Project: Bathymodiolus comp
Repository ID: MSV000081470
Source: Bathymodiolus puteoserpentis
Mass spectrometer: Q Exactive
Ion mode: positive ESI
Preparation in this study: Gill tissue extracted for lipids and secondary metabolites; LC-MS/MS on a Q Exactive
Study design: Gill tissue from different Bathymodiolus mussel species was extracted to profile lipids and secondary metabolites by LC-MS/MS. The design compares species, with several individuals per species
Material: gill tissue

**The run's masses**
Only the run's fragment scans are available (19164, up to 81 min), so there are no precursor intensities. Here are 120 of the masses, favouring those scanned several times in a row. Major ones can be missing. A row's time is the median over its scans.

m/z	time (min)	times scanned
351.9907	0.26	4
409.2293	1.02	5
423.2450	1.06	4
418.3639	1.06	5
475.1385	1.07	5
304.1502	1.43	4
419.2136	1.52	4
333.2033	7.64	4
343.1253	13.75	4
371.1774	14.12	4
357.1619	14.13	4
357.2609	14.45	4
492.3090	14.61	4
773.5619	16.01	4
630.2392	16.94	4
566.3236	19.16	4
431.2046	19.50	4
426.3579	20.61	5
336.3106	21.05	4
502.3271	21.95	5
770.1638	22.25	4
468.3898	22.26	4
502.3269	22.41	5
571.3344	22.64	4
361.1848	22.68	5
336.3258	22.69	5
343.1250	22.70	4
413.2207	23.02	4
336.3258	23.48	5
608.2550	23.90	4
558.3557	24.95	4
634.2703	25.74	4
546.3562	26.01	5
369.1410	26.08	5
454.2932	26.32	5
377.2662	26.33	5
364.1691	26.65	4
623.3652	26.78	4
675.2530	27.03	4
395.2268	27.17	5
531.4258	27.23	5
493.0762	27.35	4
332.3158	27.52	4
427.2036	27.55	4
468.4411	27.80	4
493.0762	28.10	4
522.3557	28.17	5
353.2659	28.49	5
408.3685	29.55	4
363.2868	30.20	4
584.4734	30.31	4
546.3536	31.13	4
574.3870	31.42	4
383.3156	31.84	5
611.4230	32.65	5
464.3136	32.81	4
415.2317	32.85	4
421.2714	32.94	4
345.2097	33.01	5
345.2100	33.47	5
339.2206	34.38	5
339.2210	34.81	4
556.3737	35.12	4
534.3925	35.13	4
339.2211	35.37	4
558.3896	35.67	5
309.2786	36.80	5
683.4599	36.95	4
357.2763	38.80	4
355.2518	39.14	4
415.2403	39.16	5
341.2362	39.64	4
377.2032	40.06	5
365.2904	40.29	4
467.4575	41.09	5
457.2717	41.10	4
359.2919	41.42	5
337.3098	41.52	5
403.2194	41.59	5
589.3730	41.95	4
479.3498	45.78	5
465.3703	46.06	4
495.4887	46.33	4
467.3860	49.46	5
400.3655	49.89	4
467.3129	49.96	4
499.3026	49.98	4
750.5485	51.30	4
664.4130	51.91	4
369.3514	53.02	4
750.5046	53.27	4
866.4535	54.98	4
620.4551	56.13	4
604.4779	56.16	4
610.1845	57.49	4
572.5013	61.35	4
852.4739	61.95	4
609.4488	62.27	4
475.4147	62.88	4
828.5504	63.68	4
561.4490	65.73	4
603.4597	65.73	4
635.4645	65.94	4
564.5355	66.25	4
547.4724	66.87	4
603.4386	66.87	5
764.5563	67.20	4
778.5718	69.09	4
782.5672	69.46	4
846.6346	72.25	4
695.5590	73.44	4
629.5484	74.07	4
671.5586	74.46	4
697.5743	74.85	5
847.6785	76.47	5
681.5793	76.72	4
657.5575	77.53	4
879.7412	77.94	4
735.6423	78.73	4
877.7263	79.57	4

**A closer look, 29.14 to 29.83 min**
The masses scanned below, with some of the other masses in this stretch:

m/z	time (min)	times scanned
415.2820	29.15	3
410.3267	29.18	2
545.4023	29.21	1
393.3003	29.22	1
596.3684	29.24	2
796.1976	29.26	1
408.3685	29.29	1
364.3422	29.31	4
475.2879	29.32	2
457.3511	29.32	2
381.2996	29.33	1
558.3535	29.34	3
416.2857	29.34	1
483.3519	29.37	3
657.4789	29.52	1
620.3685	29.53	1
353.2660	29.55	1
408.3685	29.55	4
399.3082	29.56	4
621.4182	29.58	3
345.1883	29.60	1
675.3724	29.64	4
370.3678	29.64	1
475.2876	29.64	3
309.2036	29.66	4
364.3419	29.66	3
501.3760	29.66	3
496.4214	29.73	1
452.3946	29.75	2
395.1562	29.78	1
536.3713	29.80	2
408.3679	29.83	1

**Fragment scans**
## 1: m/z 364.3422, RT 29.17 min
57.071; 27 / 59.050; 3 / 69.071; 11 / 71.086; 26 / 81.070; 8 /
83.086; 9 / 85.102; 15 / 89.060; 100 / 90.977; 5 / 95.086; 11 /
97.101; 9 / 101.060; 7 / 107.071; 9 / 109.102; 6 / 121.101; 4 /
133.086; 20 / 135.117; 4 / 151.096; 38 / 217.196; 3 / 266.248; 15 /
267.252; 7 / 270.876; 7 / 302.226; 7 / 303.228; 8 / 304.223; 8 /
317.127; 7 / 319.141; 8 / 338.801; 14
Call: [M+NH4]+ of C20H42O4; a weak lead is 2-[2-(2-tetradecoxyethoxy)ethoxy]ethanol, CCCCCCCCCCCCCCOCCOCCOCCO or something close to it.
Assigned peaks:
- 57.071: C4H9+
- 69.071: C5H9+
- 71.086: C5H11+
- 81.070: C6H9+
- 83.086: C6H11+
- 85.102: C6H13+
- 95.086: C7H11+
- 97.101: C7H13+
- 101.060: C5H9O2+
- 107.071: C4H11O3+
- 109.102: C8H13+
- 135.117: C10H15+
- 151.096: C6H15O4+
- 266.248: C17H32NO+

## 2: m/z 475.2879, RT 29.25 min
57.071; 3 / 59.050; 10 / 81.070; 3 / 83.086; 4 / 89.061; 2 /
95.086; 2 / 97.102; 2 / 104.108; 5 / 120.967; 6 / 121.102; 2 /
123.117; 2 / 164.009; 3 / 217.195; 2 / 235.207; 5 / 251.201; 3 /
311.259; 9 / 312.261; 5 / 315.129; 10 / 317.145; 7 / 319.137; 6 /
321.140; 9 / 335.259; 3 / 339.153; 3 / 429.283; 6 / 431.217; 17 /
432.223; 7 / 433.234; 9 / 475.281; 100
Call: Precursor loses CH2O2 to 429.283. Small ions: 123.117 C9H15+, 121.102 C9H13+, 104.108 C5H14NO+, 97.102 C7H13+, 95.086 C7H11+, 83.086 C6H11+, 81.070 C6H9+, 59.050 C3H7O+, 57.071 C4H9+. Commonly read as 104.108 (choline), though other structures fit. No confident formula. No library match.

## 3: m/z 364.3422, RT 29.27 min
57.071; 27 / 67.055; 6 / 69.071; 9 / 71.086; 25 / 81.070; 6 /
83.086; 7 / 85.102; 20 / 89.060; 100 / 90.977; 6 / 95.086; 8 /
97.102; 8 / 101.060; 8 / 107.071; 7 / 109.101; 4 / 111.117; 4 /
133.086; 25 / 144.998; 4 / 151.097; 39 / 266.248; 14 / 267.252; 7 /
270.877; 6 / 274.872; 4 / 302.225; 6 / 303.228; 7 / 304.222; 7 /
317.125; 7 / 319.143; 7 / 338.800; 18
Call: [M+NH4]+ of C20H42O4; a weak lead is 2-[2-(2-tetradecoxyethoxy)ethoxy]ethanol, CCCCCCCCCCCCCCOCCOCCOCCO or something close to it.
Assigned peaks:
- 57.071: C4H9+
- 67.055: C5H7+
- 69.071: C5H9+
- 71.086: C5H11+
- 81.070: C6H9+
- 83.086: C6H11+
- 85.102: C6H13+
- 95.086: C7H11+
- 97.102: C7H13+
- 101.060: C5H9O2+
- 107.071: C4H11O3+
- 109.101: C8H13+
- 111.117: C8H15+
- 151.097: C6H15O4+
- 266.248: C17H32NO+

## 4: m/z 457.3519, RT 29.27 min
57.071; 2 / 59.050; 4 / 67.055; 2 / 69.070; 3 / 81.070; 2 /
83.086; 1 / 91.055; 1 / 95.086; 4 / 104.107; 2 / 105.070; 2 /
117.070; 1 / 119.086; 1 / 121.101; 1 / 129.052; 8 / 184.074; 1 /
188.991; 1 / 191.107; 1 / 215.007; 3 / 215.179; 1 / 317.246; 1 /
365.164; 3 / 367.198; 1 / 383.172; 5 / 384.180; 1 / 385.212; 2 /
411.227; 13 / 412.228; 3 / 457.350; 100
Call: Small ions: 121.101 C9H13+, 119.086 C9H11+, 117.070 C9H9+, 105.070 C8H9+, 104.107 C5H14NO+, 95.086 C7H11+, 91.055 C7H7+, 83.086 C6H11+, 81.070 C6H9+, 69.070 C5H9+, 67.055 C5H7+, 59.050 C3H7O+, 57.071 C4H9+. No confident formula. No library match.

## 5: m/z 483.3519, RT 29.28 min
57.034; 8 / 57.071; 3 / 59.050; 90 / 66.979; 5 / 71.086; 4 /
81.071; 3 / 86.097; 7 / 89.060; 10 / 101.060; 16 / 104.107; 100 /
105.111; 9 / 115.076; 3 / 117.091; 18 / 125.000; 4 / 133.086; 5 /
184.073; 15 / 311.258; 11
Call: Ion formula C24H51O9+; adduct and structure open.
Assigned peaks:
- 57.034: C3H5O+
- 59.050: C3H7O+
- 71.086: C5H11+
- 89.060: C4H9O2+
- 101.060: C5H9O2+
- 117.091: C6H13O2+
- 133.086: C6H13O3+

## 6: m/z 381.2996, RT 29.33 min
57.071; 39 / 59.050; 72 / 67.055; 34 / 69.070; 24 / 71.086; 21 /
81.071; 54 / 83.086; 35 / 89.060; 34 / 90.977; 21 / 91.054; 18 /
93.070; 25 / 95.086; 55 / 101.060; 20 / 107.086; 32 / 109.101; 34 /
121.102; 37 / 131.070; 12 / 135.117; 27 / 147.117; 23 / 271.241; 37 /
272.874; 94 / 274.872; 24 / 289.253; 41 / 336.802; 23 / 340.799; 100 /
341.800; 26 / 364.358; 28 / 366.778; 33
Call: Ion formula C23H41O4+; adduct and structure open.
Assigned peaks:
- 57.071: C4H9+
- 59.050: C3H7O+
- 67.055: C5H7+
- 69.070: C5H9+
- 71.086: C5H11+
- 81.071: C6H9+
- 83.086: C6H11+
- 91.054: C7H7+
- 93.070: C7H9+
- 95.086: C7H11+
- 101.060: C5H9O2+
- 107.086: C8H11+
- 109.101: C8H13+
- 121.102: C9H13+
- 131.070: C6H11O3+
- 135.117: C10H15+
- 147.117: C11H15+
- 289.253: C20H33O+ (loss of C3H8O3)

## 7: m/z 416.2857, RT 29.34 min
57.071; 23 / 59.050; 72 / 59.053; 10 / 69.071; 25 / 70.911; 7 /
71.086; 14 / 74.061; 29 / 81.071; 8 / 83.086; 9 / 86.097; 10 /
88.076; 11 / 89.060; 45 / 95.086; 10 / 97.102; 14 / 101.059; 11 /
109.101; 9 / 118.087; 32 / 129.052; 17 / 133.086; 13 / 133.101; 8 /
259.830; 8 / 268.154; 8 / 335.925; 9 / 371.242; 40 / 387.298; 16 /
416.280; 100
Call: Small ions: 133.086 C6H13O3+, 118.087 C5H12NO2+, 109.101 C8H13+, 97.102 C7H13+, 95.086 C7H11+, 89.060 C4H9O2+, 88.076 C4H10NO+, 86.097 C5H12N+, 83.086 C6H11+, 74.061 C3H8NO+, 71.086 C5H11+. Commonly read as 133.086 (polyethylene glycol unit), 89.060 (polyethylene glycol unit), though other structures fit. No confident formula. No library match.

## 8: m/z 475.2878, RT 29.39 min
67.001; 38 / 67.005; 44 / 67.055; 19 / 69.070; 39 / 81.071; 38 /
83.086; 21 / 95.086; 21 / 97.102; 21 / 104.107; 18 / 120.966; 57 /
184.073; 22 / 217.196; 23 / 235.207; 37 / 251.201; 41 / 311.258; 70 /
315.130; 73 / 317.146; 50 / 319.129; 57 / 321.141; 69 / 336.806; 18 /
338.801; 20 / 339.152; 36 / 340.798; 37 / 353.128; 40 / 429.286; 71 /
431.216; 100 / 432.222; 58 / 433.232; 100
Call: Small ions: 104.107 C5H14NO+, 97.102 C7H13+, 95.086 C7H11+, 83.086 C6H11+, 81.071 C6H9+, 69.070 C5H9+, 67.055 C5H7+. Commonly read as 104.107 (choline), though other structures fit. No confident formula. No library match.

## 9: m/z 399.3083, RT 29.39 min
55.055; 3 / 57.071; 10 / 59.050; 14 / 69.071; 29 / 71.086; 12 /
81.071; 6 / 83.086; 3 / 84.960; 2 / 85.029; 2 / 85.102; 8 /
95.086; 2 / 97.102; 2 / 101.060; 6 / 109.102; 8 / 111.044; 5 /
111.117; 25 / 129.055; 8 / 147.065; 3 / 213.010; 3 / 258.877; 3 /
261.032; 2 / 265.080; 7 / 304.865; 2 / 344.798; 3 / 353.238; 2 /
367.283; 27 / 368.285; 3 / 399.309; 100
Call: Precursor loses CH4O to 367.283. Small ions: 129.055 C6H9O3+, 111.117 C8H15+, 111.044 C6H7O2+, 109.102 C8H13+, 101.060 C5H9O2+, 97.102 C7H13+, 95.086 C7H11+, 85.102 C6H13+, 85.029 C4H5O2+, 83.086 C6H11+, 81.071 C6H9+, 71.086 C5H11+, 69.071 C5H9+, 59.050 C3H7O+, 55.055 C4H7+. Candidate ion formulas, none certain: C21H44NaO5+ 0.11. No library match.

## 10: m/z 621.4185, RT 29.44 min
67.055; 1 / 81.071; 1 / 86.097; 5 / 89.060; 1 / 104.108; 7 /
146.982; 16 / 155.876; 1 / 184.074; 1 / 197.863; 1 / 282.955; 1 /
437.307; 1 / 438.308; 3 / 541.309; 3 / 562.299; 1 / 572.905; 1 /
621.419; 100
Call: Small ions: 104.108 C5H14NO+, 86.097 C5H12N+. Commonly read as 104.108 (choline), though other structures fit. No confident formula. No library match.

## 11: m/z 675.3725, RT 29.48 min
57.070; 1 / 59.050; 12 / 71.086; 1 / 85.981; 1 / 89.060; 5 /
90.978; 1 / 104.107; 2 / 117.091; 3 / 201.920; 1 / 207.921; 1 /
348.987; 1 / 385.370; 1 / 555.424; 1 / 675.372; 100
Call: Small ions: 117.091 C6H13O2+, 104.107 C5H14NO+, 89.060 C4H9O2+, 71.086 C5H11+, 59.050 C3H7O+, 57.070 C4H9+. Commonly read as 89.060 (polyethylene glycol unit), though other structures fit. No confident formula. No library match.

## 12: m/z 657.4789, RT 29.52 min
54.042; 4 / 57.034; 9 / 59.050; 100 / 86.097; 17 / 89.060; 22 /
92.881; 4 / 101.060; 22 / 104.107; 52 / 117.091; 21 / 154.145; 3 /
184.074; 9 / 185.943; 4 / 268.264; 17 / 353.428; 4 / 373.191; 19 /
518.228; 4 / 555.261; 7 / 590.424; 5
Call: Small ions: 117.091 C6H13O2+, 104.107 C5H14NO+, 101.060 C5H9O2+, 89.060 C4H9O2+, 86.097 C5H12N+, 57.034 C3H5O+. Commonly read as 104.107 (choline), 89.060 (polyethylene glycol unit), though other structures fit. No confident formula. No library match.

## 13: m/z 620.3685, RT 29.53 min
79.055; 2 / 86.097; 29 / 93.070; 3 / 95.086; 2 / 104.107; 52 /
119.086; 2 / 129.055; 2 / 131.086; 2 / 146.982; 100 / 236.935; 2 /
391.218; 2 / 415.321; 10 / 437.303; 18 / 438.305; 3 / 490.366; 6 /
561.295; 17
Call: Tentatively the lipid LPC 24:5 (C32H56NO7P, [M+Na]+).
Assigned peaks:
- 86.097: C5H12N+
- 104.107: C5H14NO+
- 146.982: C2H5NaO4P+
- 415.321: C27H43O3+
- 561.295: C29H47NaO7P+ (loss of C3H9N)

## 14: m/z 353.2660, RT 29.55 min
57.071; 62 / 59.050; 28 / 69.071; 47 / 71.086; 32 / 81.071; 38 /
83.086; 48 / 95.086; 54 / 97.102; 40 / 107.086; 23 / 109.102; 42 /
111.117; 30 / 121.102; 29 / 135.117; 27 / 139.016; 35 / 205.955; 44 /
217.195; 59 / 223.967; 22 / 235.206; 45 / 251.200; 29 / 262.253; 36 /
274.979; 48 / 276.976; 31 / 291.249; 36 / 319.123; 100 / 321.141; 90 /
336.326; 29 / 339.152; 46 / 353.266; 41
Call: Small ions: 135.117 C10H15+, 121.102 C9H13+, 111.117 C8H15+, 109.102 C8H13+, 107.086 C8H11+, 97.102 C7H13+, 95.086 C7H11+, 83.086 C6H11+, 81.071 C6H9+, 71.086 C5H11+, 69.071 C5H9+, 59.050 C3H7O+, 57.071 C4H9+. No confident formula. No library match.

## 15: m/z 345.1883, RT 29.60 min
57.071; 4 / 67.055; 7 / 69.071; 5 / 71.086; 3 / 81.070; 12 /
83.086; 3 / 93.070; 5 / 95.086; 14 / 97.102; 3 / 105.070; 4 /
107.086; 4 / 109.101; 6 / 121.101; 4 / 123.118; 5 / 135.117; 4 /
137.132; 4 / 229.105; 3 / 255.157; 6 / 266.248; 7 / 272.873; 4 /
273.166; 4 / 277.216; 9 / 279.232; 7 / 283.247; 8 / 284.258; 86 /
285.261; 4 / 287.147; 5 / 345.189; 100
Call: Best ion formula, uncertain: C15H30NaO7+. This spectrum alone may not be enough to confirm it.

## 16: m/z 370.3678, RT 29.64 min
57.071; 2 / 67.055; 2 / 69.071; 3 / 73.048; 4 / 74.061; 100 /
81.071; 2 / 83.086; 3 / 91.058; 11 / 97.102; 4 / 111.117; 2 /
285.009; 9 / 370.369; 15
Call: Ion C23H48NO2+, likely [M+H]+ of C23H47NO2; structure open.
Assigned peaks:
- 74.061: C3H8NO+
- 370.369: C23H48NO2+ (precursor)
Structure candidates for C23H47NO2 [M+H]+, most likely first:
- 1-hydroxy-2,2,6,6-tetramethyl-4-tetradecoxypiperidine, CCCCCCCCCCCCCCOC1CC(C)(C)N(O)C(C)(C)C1 0.12
- something else 0.88

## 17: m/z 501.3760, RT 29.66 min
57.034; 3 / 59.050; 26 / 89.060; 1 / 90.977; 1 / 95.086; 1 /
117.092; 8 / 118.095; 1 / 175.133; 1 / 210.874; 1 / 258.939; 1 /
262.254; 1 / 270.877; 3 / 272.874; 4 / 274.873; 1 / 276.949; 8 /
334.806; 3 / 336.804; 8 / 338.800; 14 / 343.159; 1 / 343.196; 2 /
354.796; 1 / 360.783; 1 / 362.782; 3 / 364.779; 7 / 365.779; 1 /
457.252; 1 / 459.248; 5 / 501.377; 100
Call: Best ion formula, uncertain: C26H54NaO7+. This ion alone may not settle the call.

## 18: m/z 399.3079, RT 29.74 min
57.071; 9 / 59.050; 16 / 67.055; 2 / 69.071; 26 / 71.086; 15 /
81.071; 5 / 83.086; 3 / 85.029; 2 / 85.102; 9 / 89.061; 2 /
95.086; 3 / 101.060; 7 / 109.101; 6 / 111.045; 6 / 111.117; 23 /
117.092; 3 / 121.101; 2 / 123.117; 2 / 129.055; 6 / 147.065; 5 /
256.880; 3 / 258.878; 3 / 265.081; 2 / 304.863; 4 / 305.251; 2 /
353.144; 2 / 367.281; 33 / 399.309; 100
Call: Small ions: 129.055 C6H9O3+, 123.117 C9H15+, 121.101 C9H13+, 117.092 C6H13O2+, 111.117 C8H15+, 111.045 C6H7O2+, 109.101 C8H13+, 101.060 C5H9O2+, 95.086 C7H11+, 89.061 C4H9O2+, 85.102 C6H13+, 85.029 C4H5O2+, 83.086 C6H11+, 81.071 C6H9+, 71.086 C5H11+, 69.071 C5H9+, 67.055 C5H7+, 59.050 C3H7O+, 57.071 C4H9+. No confident formula. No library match.

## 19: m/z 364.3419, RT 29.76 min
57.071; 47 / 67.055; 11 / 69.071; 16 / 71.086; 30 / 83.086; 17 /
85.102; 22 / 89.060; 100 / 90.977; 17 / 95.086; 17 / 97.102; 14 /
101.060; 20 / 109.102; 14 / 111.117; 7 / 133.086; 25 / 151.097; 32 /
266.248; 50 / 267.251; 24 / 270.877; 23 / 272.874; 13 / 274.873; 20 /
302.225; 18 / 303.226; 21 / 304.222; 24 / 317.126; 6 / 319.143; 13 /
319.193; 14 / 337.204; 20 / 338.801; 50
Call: [M+NH4]+ of C20H42O4; a weak lead is 2-[2-(2-tetradecoxyethoxy)ethoxy]ethanol, CCCCCCCCCCCCCCOCCOCCOCCO or something close to it. Class: Organooxygen compounds. This scan alone may not settle the call.
Assigned peaks:
- 57.071: C4H9+
- 67.055: C5H7+
- 69.071: C5H9+
- 71.086: C5H11+
- 83.086: C6H11+
- 85.102: C6H13+
- 95.086: C7H11+
- 97.102: C7H13+
- 101.060: C5H9O2+
- 109.102: C8H13+
- 111.117: C8H15+
- 151.097: C6H15O4+

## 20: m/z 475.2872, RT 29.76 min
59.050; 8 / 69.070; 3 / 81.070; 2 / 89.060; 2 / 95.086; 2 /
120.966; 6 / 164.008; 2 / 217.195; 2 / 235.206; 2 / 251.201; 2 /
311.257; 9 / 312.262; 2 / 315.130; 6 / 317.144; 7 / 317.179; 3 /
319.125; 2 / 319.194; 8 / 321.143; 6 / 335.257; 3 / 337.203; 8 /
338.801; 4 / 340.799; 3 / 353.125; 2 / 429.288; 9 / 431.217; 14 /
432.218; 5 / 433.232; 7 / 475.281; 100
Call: Small ions: 95.086 C7H11+, 89.060 C4H9O2+, 81.070 C6H9+, 69.070 C5H9+, 59.050 C3H7O+. Commonly read as 89.060 (polyethylene glycol unit), though other structures fit. No confident formula. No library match.

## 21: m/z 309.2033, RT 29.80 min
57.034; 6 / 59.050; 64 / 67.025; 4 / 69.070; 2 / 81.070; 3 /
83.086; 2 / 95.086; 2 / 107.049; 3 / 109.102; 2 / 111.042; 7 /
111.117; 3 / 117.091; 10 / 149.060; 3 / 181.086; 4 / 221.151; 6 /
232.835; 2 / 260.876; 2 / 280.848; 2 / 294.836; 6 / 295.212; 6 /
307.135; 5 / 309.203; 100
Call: [M+Na]+ of C16H30O4; best candidate, uncertain: 2,2,4-Trimethyl-1,3-pentadienol diisobutyrate, CC(C)C(=O)OCC(C)(C)C(OC(=O)C(C)C)C(C)C.
Assigned peaks:
- 57.034: C3H5O+
- 59.050: C3H7O+
- 107.049: C7H7O+
- 111.042: C4H8NaO2+ (loss of C12H22O2)
- 111.117: C8H15+ (loss of C8H15NaO4)
- 117.091: C6H13O2+ (loss of C10H17NaO2)
- 309.203: C16H30NaO4+ (precursor)
Structure candidates for C16H30O4 [M+Na]+, most likely first:
- 2,2,4-Trimethyl-1,3-pentadienol diisobutyrate, CC(C)C(=O)OCC(C)(C)C(OC(=O)C(C)C)C(C)C 0.52
- something else 0.48

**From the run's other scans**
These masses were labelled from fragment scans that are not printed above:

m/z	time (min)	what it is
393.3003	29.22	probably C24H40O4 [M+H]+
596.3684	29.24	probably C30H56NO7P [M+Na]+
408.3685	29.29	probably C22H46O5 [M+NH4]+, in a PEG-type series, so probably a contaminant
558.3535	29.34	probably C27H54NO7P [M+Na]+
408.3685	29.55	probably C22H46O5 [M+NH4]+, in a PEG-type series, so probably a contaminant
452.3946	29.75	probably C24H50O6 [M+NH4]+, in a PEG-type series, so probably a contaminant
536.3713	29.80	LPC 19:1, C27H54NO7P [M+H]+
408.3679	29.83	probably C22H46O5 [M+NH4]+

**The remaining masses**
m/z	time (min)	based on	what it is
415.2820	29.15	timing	probably [M+Na]+ of the molecule that gives 393.3003 (C24H40O4)
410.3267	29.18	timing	probably [M+NH4]+ of the molecule that gives 393.3003 (C24H40O4)
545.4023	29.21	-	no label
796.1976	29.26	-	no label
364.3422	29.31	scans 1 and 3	tentatively 2-[2-(2-tetradecoxyethoxy)ethoxy]ethanol or an isomer, C20H42O4 [M+NH4]+, usually a lab contaminant
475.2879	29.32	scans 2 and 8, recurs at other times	no label (perhaps background, or a peak's tail)
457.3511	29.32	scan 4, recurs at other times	no label (perhaps background, or a peak's tail)
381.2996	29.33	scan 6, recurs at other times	C23H41O4+ (perhaps background, or a peak's tail)
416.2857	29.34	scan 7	no label
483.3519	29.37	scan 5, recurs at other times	C24H51O9+ (perhaps background, or a peak's tail)
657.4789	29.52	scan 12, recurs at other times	no label (perhaps background, or a peak's tail)
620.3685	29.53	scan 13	tentatively LPC 24:5, C32H56NO7P [M+Na]+
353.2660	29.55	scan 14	no label
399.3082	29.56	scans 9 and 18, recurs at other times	no label (perhaps background, or a peak's tail)
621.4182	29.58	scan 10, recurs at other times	no label (perhaps background, or a peak's tail)
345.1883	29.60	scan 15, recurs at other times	tentatively C15H30NaO7+ (perhaps background, or a peak's tail)
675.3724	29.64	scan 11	no label
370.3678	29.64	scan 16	probably C23H47NO2 [M+H]+
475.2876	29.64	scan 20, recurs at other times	no label (perhaps background, or a peak's tail)
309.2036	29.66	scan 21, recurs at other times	tentatively 2,2,4-Trimethyl-1,3-pentadienol diisobutyrate, C16H30O4 [M+Na]+, usually a lab contaminant (perhaps background, or a peak's tail)
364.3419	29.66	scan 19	tentatively 2-[2-(2-tetradecoxyethoxy)ethoxy]ethanol or an isomer, C20H42O4 [M+NH4]+, usually a lab contaminant
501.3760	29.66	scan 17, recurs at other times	tentatively C26H54NaO7+ (perhaps background, or a peak's tail)
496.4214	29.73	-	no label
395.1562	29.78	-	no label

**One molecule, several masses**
- At 29.22 min, 3 masses probably come from one molecule, C24H40O4: 393.3003 [M+H]+, 415.2820 [M+Na]+ and 410.3267 [M+NH4]+.